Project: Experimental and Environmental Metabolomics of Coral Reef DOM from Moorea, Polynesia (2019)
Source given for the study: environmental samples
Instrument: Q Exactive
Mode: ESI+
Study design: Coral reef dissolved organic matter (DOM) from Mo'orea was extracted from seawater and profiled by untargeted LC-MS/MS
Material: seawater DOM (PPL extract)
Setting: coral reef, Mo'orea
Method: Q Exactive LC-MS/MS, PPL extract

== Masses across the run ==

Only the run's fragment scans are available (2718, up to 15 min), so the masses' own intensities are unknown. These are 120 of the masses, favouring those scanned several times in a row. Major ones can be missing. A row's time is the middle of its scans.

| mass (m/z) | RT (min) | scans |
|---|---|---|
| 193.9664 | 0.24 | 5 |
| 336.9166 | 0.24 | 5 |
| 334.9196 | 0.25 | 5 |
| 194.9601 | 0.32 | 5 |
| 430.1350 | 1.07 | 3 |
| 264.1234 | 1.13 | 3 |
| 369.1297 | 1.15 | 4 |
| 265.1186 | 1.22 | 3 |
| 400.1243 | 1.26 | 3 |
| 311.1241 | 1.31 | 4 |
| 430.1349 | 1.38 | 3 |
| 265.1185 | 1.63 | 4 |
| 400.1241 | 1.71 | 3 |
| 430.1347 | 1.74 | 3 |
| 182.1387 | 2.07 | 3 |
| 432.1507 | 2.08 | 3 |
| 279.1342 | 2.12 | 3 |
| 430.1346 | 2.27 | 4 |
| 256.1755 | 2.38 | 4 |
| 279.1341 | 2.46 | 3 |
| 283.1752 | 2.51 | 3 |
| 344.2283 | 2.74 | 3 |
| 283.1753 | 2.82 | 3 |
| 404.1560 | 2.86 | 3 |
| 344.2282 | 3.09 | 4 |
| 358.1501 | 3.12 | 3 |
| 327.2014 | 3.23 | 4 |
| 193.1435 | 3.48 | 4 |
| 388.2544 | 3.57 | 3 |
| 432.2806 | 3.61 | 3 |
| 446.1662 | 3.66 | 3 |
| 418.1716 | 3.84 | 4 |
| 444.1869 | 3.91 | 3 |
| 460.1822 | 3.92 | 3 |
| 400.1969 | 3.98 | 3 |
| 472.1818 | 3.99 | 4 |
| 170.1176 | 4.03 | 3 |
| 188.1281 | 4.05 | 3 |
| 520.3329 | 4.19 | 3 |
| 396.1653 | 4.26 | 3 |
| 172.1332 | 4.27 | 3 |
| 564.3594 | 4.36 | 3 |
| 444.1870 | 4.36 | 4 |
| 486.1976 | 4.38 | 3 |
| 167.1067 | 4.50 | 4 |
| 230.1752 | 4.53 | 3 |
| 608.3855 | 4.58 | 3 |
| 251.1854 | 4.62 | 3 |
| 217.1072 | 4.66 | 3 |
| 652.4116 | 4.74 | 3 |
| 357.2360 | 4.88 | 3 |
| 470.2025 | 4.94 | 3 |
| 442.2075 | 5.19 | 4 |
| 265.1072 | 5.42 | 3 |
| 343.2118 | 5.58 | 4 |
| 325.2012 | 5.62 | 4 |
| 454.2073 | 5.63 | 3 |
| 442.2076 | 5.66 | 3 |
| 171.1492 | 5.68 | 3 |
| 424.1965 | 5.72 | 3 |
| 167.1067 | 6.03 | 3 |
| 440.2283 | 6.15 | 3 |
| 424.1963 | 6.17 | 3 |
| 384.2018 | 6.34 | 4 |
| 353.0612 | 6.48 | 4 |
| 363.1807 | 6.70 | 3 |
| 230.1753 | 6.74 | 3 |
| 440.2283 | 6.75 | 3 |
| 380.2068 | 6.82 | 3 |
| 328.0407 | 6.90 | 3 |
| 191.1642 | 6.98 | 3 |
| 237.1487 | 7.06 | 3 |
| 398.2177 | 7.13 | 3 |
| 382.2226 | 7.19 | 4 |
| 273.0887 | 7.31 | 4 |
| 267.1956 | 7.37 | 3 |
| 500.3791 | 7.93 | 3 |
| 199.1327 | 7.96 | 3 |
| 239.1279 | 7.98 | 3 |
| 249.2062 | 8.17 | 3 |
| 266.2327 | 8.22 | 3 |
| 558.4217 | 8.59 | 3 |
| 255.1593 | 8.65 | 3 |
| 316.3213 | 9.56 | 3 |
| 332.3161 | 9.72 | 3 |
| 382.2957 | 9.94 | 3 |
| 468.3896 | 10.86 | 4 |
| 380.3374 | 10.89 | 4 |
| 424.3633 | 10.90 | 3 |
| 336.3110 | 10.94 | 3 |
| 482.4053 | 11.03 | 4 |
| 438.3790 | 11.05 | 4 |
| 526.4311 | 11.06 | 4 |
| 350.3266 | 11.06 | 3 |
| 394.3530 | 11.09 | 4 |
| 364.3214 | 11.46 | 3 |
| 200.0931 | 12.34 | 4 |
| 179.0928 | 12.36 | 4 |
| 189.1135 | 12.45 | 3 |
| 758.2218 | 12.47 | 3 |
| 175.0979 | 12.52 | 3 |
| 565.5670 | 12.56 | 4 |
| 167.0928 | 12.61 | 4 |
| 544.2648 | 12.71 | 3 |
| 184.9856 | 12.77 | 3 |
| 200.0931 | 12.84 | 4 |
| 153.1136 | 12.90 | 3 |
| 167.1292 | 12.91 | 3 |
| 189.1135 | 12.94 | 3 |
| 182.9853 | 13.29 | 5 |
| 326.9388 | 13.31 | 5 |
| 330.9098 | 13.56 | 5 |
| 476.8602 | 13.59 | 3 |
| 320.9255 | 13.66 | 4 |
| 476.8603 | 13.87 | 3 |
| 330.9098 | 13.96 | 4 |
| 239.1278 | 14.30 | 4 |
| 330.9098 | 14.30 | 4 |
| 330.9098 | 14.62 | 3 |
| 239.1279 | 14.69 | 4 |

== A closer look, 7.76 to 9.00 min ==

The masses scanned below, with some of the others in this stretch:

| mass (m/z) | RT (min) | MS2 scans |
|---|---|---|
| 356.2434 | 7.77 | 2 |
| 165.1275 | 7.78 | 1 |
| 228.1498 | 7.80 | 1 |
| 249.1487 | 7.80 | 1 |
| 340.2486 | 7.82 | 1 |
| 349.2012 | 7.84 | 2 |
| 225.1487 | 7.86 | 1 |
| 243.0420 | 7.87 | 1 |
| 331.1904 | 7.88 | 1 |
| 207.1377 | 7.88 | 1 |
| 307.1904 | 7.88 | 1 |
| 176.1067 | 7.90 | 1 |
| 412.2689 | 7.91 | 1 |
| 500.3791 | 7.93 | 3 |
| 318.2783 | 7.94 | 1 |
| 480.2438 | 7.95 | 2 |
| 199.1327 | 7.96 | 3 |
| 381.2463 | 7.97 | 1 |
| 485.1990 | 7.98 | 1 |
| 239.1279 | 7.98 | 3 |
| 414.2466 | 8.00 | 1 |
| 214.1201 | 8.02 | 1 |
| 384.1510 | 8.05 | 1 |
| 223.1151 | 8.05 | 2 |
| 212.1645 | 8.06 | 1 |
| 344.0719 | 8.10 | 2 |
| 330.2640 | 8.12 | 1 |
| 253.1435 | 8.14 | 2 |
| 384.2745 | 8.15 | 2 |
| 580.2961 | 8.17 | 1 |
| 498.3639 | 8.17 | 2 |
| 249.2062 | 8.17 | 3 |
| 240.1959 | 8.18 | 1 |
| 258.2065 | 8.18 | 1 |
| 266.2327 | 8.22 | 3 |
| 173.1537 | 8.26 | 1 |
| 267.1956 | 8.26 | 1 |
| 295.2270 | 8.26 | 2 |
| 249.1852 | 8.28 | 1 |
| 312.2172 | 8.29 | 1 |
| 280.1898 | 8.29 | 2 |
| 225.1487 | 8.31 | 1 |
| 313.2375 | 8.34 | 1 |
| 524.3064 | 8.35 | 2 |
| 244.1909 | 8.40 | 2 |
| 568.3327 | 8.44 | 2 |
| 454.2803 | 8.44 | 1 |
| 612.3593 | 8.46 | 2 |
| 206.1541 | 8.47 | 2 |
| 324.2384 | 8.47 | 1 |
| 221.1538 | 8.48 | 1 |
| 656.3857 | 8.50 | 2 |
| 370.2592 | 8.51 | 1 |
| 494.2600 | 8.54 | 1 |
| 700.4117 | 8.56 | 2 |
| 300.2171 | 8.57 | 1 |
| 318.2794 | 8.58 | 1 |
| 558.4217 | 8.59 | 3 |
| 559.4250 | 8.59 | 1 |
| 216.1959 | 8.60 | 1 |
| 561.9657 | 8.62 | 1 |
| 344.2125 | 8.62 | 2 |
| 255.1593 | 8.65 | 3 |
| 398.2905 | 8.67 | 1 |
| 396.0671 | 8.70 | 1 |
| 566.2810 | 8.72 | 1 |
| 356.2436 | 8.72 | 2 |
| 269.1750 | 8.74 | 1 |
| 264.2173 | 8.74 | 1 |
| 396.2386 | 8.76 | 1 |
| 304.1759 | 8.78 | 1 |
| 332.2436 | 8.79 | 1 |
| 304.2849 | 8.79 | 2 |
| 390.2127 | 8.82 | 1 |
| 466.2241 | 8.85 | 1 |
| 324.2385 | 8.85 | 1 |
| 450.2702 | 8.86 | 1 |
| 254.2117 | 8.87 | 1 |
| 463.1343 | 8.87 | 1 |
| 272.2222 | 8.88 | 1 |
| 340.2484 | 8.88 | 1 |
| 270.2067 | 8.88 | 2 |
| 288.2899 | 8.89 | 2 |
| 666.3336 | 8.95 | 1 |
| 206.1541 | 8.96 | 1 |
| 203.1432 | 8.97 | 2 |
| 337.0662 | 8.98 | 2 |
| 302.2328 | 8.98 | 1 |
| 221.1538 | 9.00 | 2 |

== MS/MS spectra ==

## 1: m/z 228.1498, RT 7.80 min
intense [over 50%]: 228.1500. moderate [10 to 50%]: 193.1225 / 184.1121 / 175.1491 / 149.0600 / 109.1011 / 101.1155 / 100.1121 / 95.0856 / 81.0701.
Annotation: Tentative composition C14H18N3+.

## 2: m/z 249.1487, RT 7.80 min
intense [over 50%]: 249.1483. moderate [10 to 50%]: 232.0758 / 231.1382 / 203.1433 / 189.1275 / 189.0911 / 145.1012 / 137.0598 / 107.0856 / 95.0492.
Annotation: Likely formula C15H20O3 ([M+H]+, ion C15H21O3+). Estimated probability 0.80.
Peak formulas, by exact mass:
249.1483: C15H21O3+ precursor
231.1382: C15H19O2+ (loss of H2O)
203.1433: C14H19O+ (loss of CH2O2)
189.1275: C13H17O+ (loss of C2H4O2)
189.0911: C12H13O2+ (loss of C3H8O)
145.1012: C11H13+
137.0598: C8H9O2+
107.0856: C8H11+
95.0492: C6H7O+

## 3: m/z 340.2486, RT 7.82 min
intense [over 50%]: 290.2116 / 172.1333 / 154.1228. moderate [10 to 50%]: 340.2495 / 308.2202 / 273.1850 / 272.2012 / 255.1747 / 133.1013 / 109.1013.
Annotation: Likely formula C19H33NO4 ([M+H]+, ion C19H34NO4+). Estimated probability 0.90.
Peak formulas, by exact mass:
340.2495: C19H34NO4+ precursor
290.2116: C18H28NO2+
273.1850: C18H25O2+
272.2012: C18H26NO+
255.1747: C18H23O+
172.1333: C9H18NO2+
154.1228: C9H16NO+
133.1013: C10H13+
109.1013: C8H13+

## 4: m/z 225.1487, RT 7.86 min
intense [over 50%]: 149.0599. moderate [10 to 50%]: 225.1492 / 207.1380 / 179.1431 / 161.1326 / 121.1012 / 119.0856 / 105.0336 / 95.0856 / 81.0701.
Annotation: Likely formula C13H20O3 ([M+H]+, ion C13H21O3+). Estimated probability 0.99.
Peak formulas, by exact mass:
225.1492: C13H21O3+ precursor
207.1380: C13H19O2+ (loss of H2O)
179.1431: C12H19O+ (loss of CH2O2)
161.1326: C12H17+ (loss of CH2O2 + H2O)
121.1012: C9H13+
119.0856: C9H11+
105.0336: C7H5O+
95.0856: C7H11+
81.0701: C6H9+

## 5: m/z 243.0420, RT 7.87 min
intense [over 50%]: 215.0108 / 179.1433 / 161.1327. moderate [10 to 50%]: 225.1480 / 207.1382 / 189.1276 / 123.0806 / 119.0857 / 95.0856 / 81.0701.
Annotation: Tentative composition C11H12ClO4+. Another ion of the same compound would help confirm this.

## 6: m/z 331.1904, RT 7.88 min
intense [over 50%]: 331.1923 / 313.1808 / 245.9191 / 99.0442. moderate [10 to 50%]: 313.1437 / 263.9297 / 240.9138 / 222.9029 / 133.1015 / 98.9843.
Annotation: Ion formula C20H27O4+; adduct and structure open. Estimated probability 1.00.
Peak formulas, by exact mass:
331.1923: C20H27O4+ precursor
313.1808: C20H25O3+ (loss of H2O)
133.1015: C10H13+
99.0442: C5H7O2+

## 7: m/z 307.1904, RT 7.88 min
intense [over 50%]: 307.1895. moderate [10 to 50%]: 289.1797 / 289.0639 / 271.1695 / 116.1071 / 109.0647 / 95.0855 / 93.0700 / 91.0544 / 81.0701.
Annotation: Ion formula C18H27O4+; adduct and structure open. Estimated probability 0.98.
Peak formulas, by exact mass:
307.1895: C18H27O4+ precursor
289.1797: C18H25O3+ (loss of H2O)
271.1695: C18H23O2+ (loss of 2 H2O)
109.0647: C7H9O+
95.0855: C7H11+
93.0700: C7H9+
91.0544: C7H7+
81.0701: C6H9+

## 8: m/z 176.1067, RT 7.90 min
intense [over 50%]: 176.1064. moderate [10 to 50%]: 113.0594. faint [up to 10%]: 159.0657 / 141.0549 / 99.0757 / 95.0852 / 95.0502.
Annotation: Tentative composition C11H14NO+. This scan alone may not settle the call.

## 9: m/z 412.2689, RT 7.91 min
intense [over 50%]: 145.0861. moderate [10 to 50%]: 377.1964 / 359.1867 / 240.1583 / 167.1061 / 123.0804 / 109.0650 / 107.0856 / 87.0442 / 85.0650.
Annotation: Likely formula C22H34O6 ([M+NH4]+, ion C22H38NO6+). This scan alone may not settle the call. Estimated probability 0.90.
Peak formulas, by exact mass:
167.1061: C10H15O2+
145.0861: C7H13O3+
123.0804: C8H11O+
109.0650: C7H9O+
107.0856: C8H11+
87.0442: C4H7O2+
85.0650: C5H9O+

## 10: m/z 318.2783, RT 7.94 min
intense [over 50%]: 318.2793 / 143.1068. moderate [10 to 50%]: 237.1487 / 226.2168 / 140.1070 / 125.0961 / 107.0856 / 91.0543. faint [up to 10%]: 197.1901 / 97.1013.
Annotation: Tentative composition C21H36NO+. This scan alone may not settle the call.

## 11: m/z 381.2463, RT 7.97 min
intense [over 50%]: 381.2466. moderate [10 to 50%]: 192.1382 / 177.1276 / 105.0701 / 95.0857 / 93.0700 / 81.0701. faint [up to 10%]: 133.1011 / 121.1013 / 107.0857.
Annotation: Low-mass fragments fit 133.1011 C10H13+, 121.1013 C9H13+, 107.0857 C8H11+, 105.0701 C8H9+, 95.0857 C7H11+, 93.0700 C7H9+, 81.0701 C6H9+. No formula scored well. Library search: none.

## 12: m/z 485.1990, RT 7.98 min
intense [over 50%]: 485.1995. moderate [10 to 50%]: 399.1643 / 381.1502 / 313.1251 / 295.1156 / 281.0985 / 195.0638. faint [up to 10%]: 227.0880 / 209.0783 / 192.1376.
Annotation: Likely formula C21H34O11 ([M+Na]+, ion C21H34NaO11+). Estimated probability 0.95.
Peak formulas, by exact mass:
485.1995: C21H34NaO11+ precursor
399.1643: C19H27O9+
295.1156: C13H20NaO6+
209.0783: C9H14NaO4+
195.0638: C8H12NaO4+
Ranked candidates for C21H34O11 [M+Na]+:
0.13 COC(=O)CC(C)OC(=O)CC(C)OC(=O)CC(C)OC(=O)CC(C)OC(=O)CC(C)O (in silico)
0.87 not listed

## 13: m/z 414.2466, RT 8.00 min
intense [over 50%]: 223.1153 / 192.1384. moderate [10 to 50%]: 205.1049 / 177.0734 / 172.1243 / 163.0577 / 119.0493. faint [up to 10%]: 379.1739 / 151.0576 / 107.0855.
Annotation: Candidate ion formulas, none certain: C25H36NO2S+ 0.88. Under C25H36NO2S+: fragments: 223.1153 C13H19OS+, 205.1049 C13H17S+, 192.1384 C12H18NO+, 177.0734 C11H13S+, 163.0577 C10H11S+, 151.0576 C9H11S+, 119.0493 C8H7O+. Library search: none.

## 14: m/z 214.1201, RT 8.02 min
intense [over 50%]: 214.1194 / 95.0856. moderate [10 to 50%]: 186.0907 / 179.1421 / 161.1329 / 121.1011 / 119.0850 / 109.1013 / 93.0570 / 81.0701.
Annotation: Tentative composition C12H17NNaO+. This scan alone may not settle the call. Estimated probability 0.79.
Peak formulas, by exact mass:
214.1194: C12H17NNaO+ precursor
161.1329: C12H17+ (loss of NNaO)
121.1011: C9H13+ (loss of C3H4NNaO)
119.0850: C9H11+ (loss of C3H6NNaO)
109.1013: C8H13+
95.0856: C7H11+
93.0570: C6H7N+•
81.0701: C6H9+

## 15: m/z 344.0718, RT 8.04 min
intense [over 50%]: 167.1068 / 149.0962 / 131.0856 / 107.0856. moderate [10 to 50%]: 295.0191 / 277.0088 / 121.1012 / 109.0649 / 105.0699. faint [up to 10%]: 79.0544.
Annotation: Low-mass fragments fit 131.0856 C10H11+, 121.1012 C9H13+, 109.0649 C7H9O+, 107.0856 C8H11+, 105.0699 C8H9+, 79.0544 C6H7+. Candidate ion formulas, none certain: C15H19ClNO4S+ 0.15. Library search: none.

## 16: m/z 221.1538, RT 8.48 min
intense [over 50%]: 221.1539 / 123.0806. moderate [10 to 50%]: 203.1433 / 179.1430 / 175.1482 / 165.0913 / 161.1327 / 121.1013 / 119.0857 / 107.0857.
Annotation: Ion formula C14H21O2+; adduct and structure open. Estimated probability 1.00.
Peak formulas, by exact mass:
221.1539: C14H21O2+ precursor
203.1433: C14H19O+ (loss of H2O)
179.1430: C12H19O+ (loss of C2H2O)
175.1482: C13H19+ (loss of CH2O2)
165.0913: C10H13O2+ (loss of C4H8)
161.1327: C12H17+ (loss of C2H4O2)
123.0806: C8H11O+ (loss of C6H10O)
121.1013: C9H13+
119.0857: C9H11+
107.0857: C8H11+

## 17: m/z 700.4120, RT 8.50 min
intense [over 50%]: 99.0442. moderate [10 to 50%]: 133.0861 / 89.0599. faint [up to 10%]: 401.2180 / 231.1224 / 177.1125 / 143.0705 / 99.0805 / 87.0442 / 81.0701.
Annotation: Likely formula C32H58O15 ([M+NH4]+, ion C32H62NO15+). Estimated probability 0.99.
Peak formulas, by exact mass:
143.0705: C7H11O3+
133.0861: C6H13O3+
99.0805: C6H11O+
99.0442: C5H7O2+
89.0599: C4H9O2+

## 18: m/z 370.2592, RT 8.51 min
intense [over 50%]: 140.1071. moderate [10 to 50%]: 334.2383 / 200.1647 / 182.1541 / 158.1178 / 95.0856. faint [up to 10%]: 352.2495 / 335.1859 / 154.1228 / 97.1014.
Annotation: Likely formula C20H35NO5 ([M+H]+, ion C20H36NO5+). Estimated probability 0.71.
Peak formulas, by exact mass:
352.2495: C20H34NO4+ (loss of H2O)
334.2383: C20H32NO3+ (loss of 2 H2O)
200.1647: C11H22NO2+
182.1541: C11H20NO+
158.1178: C8H16NO2+
154.1228: C9H16NO+
140.1071: C8H14NO+
97.1014: C7H13+
95.0856: C7H11+

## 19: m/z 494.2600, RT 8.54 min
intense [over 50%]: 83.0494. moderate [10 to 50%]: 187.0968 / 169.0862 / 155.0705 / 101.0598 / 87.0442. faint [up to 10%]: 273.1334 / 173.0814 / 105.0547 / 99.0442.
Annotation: Likely formula C22H36O11 ([M+NH4]+, ion C22H40NO11+). Estimated probability 0.99.
Peak formulas, by exact mass:
273.1334: C13H21O6+
187.0968: C9H15O4+
173.0814: C8H13O4+
169.0862: C9H13O3+
155.0705: C8H11O3+
105.0547: C4H9O3+
101.0598: C5H9O2+
99.0442: C5H7O2+
87.0442: C4H7O2+
83.0494: C5H7O+

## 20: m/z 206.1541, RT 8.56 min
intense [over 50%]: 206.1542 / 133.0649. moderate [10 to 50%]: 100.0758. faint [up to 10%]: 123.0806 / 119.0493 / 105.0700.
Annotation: Likely formula C13H19NO ([M+H]+, ion C13H20NO+). Estimated probability 0.99.
Peak formulas, by exact mass:
206.1542: C13H20NO+ precursor
133.0649: C9H9O+ (loss of C4H11N)
119.0493: C8H7O+ (loss of C5H13N)
105.0700: C8H9+
100.0758: C5H10NO+

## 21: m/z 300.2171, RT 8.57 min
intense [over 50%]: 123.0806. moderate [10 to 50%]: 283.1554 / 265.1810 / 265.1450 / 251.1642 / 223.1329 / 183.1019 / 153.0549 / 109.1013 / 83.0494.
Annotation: Likely formula C16H26O4 ([M+NH4]+, ion C16H30NO4+). Estimated probability 0.97.
Peak formulas, by exact mass:
265.1810: C16H25O3+ (loss of H2O + NH3)
251.1642: C15H23O3+
223.1329: C13H19O3+
183.1019: C10H15O3+
153.0549: C8H9O3+
123.0806: C8H11O+
109.1013: C8H13+
83.0494: C5H7O+

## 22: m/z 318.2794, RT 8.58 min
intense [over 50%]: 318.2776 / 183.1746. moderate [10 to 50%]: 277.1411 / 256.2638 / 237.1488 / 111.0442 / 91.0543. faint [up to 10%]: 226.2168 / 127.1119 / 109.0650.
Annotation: Ion formula C21H36NO+; adduct and structure open. Estimated probability 0.99.
Peak formulas, by exact mass:
318.2776: C21H36NO+ precursor
226.2168: C14H28NO+ (loss of C7H8)
183.1746: C12H23O+
127.1119: C8H15O+
109.0650: C7H9O+
91.0543: C7H7+

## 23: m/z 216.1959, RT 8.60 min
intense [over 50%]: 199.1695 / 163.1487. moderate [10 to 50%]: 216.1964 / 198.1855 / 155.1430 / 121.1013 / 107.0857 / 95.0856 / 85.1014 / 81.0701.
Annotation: Ion formula C12H26NO2+; adduct and structure open. Estimated probability 1.00.
Peak formulas, by exact mass:
216.1964: C12H26NO2+ precursor
199.1695: C12H23O2+ (loss of NH3)
198.1855: C12H24NO+ (loss of H2O)
163.1487: C12H19+ (loss of 2 H2O + NH3)
155.1430: C10H19O+ (loss of C2H7NO)
121.1013: C9H13+
107.0857: C8H11+
95.0856: C7H11+
85.1014: C6H13+
81.0701: C6H9+

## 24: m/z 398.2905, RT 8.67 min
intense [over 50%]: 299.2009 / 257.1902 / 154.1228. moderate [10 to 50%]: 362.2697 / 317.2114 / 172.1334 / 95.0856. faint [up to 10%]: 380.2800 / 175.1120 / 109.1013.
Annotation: Tentative composition C22H40NO5+. Estimated probability 0.88.
Peak formulas, by exact mass:
380.2800: C22H38NO4+ (loss of H2O)
362.2697: C22H36NO3+ (loss of 2 H2O)
317.2114: C20H29O3+
299.2009: C20H27O2+
175.1120: C12H15O+
172.1334: C9H18NO2+
154.1228: C9H16NO+
109.1013: C8H13+
95.0856: C7H11+

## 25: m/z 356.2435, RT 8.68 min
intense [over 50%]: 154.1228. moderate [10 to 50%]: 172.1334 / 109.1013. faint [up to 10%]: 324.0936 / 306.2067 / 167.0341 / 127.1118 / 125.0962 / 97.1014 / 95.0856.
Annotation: Likely formula C19H33NO5 ([M+H]+, ion C19H34NO5+). Estimated probability 0.96.
Peak formulas, by exact mass:
172.1334: C9H18NO2+
154.1228: C9H16NO+
125.0962: C8H13O+
109.1013: C8H13+

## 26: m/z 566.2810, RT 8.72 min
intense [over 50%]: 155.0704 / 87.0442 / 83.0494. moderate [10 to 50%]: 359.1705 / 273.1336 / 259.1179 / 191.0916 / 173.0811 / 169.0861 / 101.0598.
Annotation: Likely formula C25H40O13 ([M+NH4]+, ion C25H44NO13+). Estimated probability 1.00.
Peak formulas, by exact mass:
359.1705: C17H27O8+
273.1336: C13H21O6+
259.1179: C12H19O6+
191.0916: C8H15O5+
173.0811: C8H13O4+
169.0861: C9H13O3+
155.0704: C8H11O3+
101.0598: C5H9O2+
87.0442: C4H7O2+
83.0494: C5H7O+

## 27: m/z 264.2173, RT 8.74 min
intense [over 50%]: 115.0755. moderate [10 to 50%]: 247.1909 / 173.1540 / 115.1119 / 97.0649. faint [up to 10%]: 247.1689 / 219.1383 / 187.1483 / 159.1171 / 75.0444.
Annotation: Likely formula C13H26O4 ([M+NH4]+, ion C13H30NO4+). Estimated probability 0.95.
Peak formulas, by exact mass:
247.1909: C13H27O4+ (loss of NH3)
173.1540: C10H21O2+ (loss of C3H9NO2)
115.1119: C7H15O+
115.0755: C6H11O2+
97.0649: C6H9O+
75.0444: C3H7O2+

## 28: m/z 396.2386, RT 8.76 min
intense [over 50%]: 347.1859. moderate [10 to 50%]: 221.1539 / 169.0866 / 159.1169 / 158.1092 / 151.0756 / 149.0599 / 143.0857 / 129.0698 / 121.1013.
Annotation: Likely formula C21H30O6 ([M+NH4]+, ion C21H34NO6+). Estimated probability 0.96.
Peak formulas, by exact mass:
347.1859: C20H27O5+
221.1539: C14H21O2+
169.0866: C9H13O3+
159.1169: C12H15+
158.1092: C12H14+•
151.0756: C9H11O2+
149.0599: C9H9O2+
143.0857: C11H11+
129.0698: C10H9+
121.1013: C9H13+

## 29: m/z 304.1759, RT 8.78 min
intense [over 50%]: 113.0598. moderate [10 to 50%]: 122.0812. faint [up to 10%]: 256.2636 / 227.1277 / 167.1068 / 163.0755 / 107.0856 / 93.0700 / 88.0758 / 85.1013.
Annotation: Ion formula C14H26NO6+; adduct and structure open. Estimated probability 1.00. Likely class: Carboxylic acids and derivatives.
Peak formulas, by exact mass:
113.0598: C6H9O2+
85.1013: C6H13+

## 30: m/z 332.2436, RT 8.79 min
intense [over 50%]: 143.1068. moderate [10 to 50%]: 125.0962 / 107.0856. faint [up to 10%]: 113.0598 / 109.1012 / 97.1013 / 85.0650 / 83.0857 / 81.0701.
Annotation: Ion formula C17H34NO5+; adduct and structure open. Estimated probability 0.98.
Peak formulas, by exact mass:
143.1068: C8H15O2+
125.0962: C8H13O+
113.0598: C6H9O2+
107.0856: C8H11+
97.1013: C7H13+
85.0650: C5H9O+

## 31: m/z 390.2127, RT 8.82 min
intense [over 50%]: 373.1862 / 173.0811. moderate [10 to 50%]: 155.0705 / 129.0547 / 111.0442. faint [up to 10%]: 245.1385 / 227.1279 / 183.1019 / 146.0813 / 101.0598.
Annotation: Likely formula C18H28O8 ([M+NH4]+, ion C18H32NO8+). Estimated probability 1.00. Likely class: Carboxylic acids and derivatives.
Peak formulas, by exact mass:
373.1862: C18H29O8+ (loss of NH3)
245.1385: C12H21O5+
227.1279: C12H19O4+
183.1019: C10H15O3+
173.0811: C8H13O4+
155.0705: C8H11O3+
129.0547: C6H9O3+
111.0442: C6H7O2+
101.0598: C5H9O2+
Ranked candidates for C18H28O8 [M+NH4]+:
0.11 O=C1CCCCC(=O)OCCOC(=O)CCCCC(=O)OCCCCO1 (in silico)
0.89 not listed

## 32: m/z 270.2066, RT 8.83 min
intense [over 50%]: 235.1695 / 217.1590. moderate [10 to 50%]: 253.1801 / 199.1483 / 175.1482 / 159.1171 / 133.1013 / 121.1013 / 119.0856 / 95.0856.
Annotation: Ion formula C15H28NO3+; adduct and structure open. Estimated probability 1.00.
Peak formulas, by exact mass:
253.1801: C15H25O3+ (loss of NH3)
235.1695: C15H23O2+ (loss of H2O + NH3)
217.1590: C15H21O+ (loss of 2 H2O + NH3)
199.1483: C15H19+
175.1482: C13H19+
159.1171: C12H15+
133.1013: C10H13+
121.1013: C9H13+
119.0856: C9H11+
95.0856: C7H11+

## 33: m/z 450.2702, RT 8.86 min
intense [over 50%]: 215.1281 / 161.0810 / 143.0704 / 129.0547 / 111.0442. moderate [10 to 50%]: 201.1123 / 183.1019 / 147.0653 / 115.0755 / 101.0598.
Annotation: Likely formula C21H36O9 ([M+NH4]+, ion C21H40NO9+). Estimated probability 0.97.
Peak formulas, by exact mass:
215.1281: C11H19O4+
201.1123: C10H17O4+
183.1019: C10H15O3+
161.0810: C7H13O4+
147.0653: C6H11O4+
143.0704: C7H11O3+
129.0547: C6H9O3+
115.0755: C6H11O2+
111.0442: C6H7O2+
101.0598: C5H9O2+

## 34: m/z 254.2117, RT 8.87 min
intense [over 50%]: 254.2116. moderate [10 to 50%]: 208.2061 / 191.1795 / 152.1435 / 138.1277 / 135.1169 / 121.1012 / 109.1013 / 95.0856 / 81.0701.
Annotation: Ion formula C15H28NO2+; adduct and structure open. Estimated probability 0.99.
Peak formulas, by exact mass:
254.2116: C15H28NO2+ precursor
208.2061: C14H26N+ (loss of CH2O2)
191.1795: C14H23+ (loss of CH5NO2)
152.1435: C10H18N+
138.1277: C9H16N+
135.1169: C10H15+
121.1012: C9H13+
109.1013: C8H13+
95.0856: C7H11+
81.0701: C6H9+

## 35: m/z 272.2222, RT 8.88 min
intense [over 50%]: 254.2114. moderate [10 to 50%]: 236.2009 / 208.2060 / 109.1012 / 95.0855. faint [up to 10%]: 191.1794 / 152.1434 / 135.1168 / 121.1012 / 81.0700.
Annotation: Likely formula C15H29NO3 ([M+H]+, ion C15H30NO3+). Estimated probability 0.98.
Peak formulas, by exact mass:
254.2114: C15H28NO2+ (loss of H2O)
236.2009: C15H26NO+ (loss of 2 H2O)
208.2060: C14H26N+ (loss of CH2O2 + H2O)
191.1794: C14H23+
152.1434: C10H18N+
135.1168: C10H15+
121.1012: C9H13+
109.1012: C8H13+
95.0855: C7H11+
81.0700: C6H9+
Ranked candidates for C15H29NO3 [M+H]+:
0.16 15-amino-15-oxopentadecanoic acid, NC(=O)CCCCCCCCCCCCCC(=O)O (in silico)
0.84 not listed

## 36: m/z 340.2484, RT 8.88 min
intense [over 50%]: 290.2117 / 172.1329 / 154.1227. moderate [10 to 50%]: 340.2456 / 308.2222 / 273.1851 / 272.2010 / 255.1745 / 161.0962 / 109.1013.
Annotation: Likely formula C19H33NO4 ([M+H]+, ion C19H34NO4+). Estimated probability 0.90.
Peak formulas, by exact mass:
340.2456: C19H34NO4+ precursor
308.2222: C18H30NO3+ (loss of CH4O)
290.2117: C18H28NO2+
273.1851: C18H25O2+
272.2010: C18H26NO+
255.1745: C18H23O+
172.1329: C9H18NO2+
161.0962: C11H13O+
154.1227: C9H16NO+
109.1013: C8H13+

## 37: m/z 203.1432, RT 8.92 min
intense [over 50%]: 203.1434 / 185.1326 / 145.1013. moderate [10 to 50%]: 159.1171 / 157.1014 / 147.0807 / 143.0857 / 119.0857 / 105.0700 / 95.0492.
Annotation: Ion formula C14H19O+; adduct and structure open. Estimated probability 1.00.
Peak formulas, by exact mass:
203.1434: C14H19O+ precursor
185.1326: C14H17+ (loss of H2O)
159.1171: C12H15+ (loss of C2H4O)
157.1014: C12H13+ (loss of C2H6O)
147.0807: C10H11O+ (loss of C4H8)
145.1013: C11H13+ (loss of C3H6O)
143.0857: C11H11+ (loss of C3H8O)
119.0857: C9H11+ (loss of C5H8O)
105.0700: C8H9+ (loss of C6H10O)
95.0492: C6H7O+

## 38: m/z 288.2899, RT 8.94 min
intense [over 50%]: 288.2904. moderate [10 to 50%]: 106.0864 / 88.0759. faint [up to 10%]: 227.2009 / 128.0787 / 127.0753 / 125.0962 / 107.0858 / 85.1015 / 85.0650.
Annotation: Ion formula C17H38NO2+; adduct and structure open. Estimated probability 1.00.
Peak formulas, by exact mass:
288.2904: C17H38NO2+ precursor
125.0962: C8H13O+
107.0858: C8H11+
85.1015: C6H13+
85.0650: C5H9O+

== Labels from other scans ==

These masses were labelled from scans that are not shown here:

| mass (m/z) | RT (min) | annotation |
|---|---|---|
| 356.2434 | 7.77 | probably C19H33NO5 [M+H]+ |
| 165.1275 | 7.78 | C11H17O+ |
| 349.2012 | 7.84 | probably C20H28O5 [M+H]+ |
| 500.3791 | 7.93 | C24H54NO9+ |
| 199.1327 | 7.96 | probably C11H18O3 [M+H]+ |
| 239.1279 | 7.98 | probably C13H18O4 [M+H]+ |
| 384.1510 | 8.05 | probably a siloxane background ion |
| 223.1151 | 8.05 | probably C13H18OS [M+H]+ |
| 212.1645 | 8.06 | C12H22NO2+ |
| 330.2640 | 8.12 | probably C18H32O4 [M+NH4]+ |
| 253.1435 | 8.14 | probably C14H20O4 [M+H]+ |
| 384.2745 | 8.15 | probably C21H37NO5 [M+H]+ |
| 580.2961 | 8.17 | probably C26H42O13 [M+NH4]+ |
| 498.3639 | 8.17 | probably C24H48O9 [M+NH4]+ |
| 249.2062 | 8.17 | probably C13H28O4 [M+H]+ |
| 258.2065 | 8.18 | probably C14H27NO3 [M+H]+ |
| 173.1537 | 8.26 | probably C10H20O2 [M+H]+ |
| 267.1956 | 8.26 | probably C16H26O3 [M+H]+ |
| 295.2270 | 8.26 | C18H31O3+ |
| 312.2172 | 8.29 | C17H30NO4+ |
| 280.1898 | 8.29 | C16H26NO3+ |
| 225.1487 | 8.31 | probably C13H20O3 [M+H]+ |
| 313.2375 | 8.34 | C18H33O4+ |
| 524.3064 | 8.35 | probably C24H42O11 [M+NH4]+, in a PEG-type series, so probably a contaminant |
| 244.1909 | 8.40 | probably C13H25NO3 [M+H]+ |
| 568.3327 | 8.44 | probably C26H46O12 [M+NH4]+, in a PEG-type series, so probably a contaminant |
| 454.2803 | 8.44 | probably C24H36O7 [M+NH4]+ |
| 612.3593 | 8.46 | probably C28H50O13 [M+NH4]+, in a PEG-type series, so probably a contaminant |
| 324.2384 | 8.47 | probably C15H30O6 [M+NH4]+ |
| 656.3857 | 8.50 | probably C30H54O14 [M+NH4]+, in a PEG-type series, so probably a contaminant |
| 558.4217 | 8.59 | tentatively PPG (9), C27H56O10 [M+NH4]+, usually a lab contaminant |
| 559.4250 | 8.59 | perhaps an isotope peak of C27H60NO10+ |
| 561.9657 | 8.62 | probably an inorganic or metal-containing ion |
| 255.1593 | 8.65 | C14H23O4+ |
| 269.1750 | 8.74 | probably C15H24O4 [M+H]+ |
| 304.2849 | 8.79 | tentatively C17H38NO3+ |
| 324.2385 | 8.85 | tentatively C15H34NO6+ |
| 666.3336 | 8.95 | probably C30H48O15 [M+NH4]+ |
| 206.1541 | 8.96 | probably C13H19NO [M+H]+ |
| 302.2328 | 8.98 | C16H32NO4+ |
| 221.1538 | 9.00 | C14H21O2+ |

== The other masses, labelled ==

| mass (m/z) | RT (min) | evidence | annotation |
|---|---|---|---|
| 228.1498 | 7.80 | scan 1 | tentatively C14H18N3+ |
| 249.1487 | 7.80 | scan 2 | probably C15H20O3 [M+H]+ |
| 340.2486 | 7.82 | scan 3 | probably C19H33NO4 [M+H]+ |
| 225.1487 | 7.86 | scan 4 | probably C13H20O3 [M+H]+ |
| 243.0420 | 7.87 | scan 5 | tentatively C11H12ClO4+ |
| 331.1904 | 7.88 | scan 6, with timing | probably [M+H-H2O]+ of the molecule that gives 349.2012 (C20H28O5) |
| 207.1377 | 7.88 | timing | probably [M+H-H2O]+ of the molecule that gives 225.1487 (C13H20O3) |
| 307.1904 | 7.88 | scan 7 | C18H27O4+ |
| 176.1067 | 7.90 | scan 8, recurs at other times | tentatively C11H14NO+ (perhaps background, or a peak's tail) |
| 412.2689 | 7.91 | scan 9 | probably C22H34O6 [M+NH4]+ |
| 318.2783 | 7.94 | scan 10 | tentatively C21H36NO+ |
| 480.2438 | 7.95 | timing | probably [M+NH4]+ of the molecule that gives 485.1990 (C21H34O11) |
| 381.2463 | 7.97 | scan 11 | unlabelled |
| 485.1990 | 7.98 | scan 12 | probably C21H34O11 [M+Na]+ |
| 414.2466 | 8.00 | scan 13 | unlabelled |
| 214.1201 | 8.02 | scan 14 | tentatively C12H17NNaO+ |
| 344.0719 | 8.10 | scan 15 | unlabelled |
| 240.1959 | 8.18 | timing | probably [M+H-H2O]+ of the molecule that gives 258.2065 (C14H27NO3) |
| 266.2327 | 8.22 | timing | probably [M+NH4]+ of the molecule that gives 249.2062 (C13H28O4) |
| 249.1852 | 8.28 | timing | probably [M+H-H2O]+ of the molecule that gives 267.1956 (C16H26O3) |
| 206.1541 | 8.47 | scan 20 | probably C13H19NO [M+H]+ |
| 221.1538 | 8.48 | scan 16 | C14H21O2+ |
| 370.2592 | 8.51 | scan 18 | probably C20H35NO5 [M+H]+ |
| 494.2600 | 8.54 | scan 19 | probably C22H36O11 [M+NH4]+ |
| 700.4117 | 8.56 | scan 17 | probably C32H58O15 [M+NH4]+, in a PEG-type series, so probably a contaminant |
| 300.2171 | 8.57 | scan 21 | probably C16H26O4 [M+NH4]+ |
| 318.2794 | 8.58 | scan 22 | C21H36NO+ |
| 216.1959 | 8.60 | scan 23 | C12H26NO2+ |
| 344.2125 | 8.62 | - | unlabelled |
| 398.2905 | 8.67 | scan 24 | tentatively C22H40NO5+ |
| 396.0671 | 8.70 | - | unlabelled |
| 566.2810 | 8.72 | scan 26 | probably C25H40O13 [M+NH4]+ |
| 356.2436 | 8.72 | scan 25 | probably C19H33NO5 [M+H]+ |
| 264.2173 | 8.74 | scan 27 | probably C13H26O4 [M+NH4]+ |
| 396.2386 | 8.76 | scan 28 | probably C21H30O6 [M+NH4]+ |
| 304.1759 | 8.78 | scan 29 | C14H26NO6+ |
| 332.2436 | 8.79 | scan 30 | C17H34NO5+ |
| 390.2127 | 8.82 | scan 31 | probably C18H28O8 [M+NH4]+ |
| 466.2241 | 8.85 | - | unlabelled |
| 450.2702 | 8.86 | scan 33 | probably C21H36O9 [M+NH4]+ |
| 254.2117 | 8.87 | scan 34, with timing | probably [M+H-H2O]+ of the molecule that gives 272.2222 (C15H29NO3) |
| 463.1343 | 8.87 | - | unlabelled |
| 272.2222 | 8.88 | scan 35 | probably C15H29NO3 [M+H]+ |
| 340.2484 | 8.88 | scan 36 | probably C19H33NO4 [M+H]+ |
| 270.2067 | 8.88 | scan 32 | C15H28NO3+ |
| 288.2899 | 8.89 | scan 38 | C17H38NO2+ |
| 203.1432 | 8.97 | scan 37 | C14H19O+ |
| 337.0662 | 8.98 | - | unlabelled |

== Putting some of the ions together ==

- At 7.84 min, 2 masses probably come from one molecule, C20H28O5: 349.2012 [M+H]+ and 331.1904 [M+H-H2O]+.
- At 7.86 min, 2 masses probably come from one molecule, C13H20O3: 225.1487 [M+H]+ and 207.1377 [M+H-H2O]+.
- At 7.98 min, 2 masses probably come from one molecule, C21H34O11: 485.1990 [M+Na]+ and 480.2438 [M+NH4]+.
- At 8.17 min, 2 masses probably come from one molecule, C13H28O4: 249.2062 [M+H]+ and 266.2327 [M+NH4]+.
- At 8.18 min, 2 masses probably come from one molecule, C14H27NO3: 258.2065 [M+H]+ and 240.1959 [M+H-H2O]+.
- At 8.26 min, 2 masses probably come from one molecule, C16H26O3: 267.1956 [M+H]+ and 249.1852 [M+H-H2O]+.
- At 8.88 min, 2 masses probably come from one molecule, C15H29NO3: 272.2222 [M+H]+ and 254.2117 [M+H-H2O]+.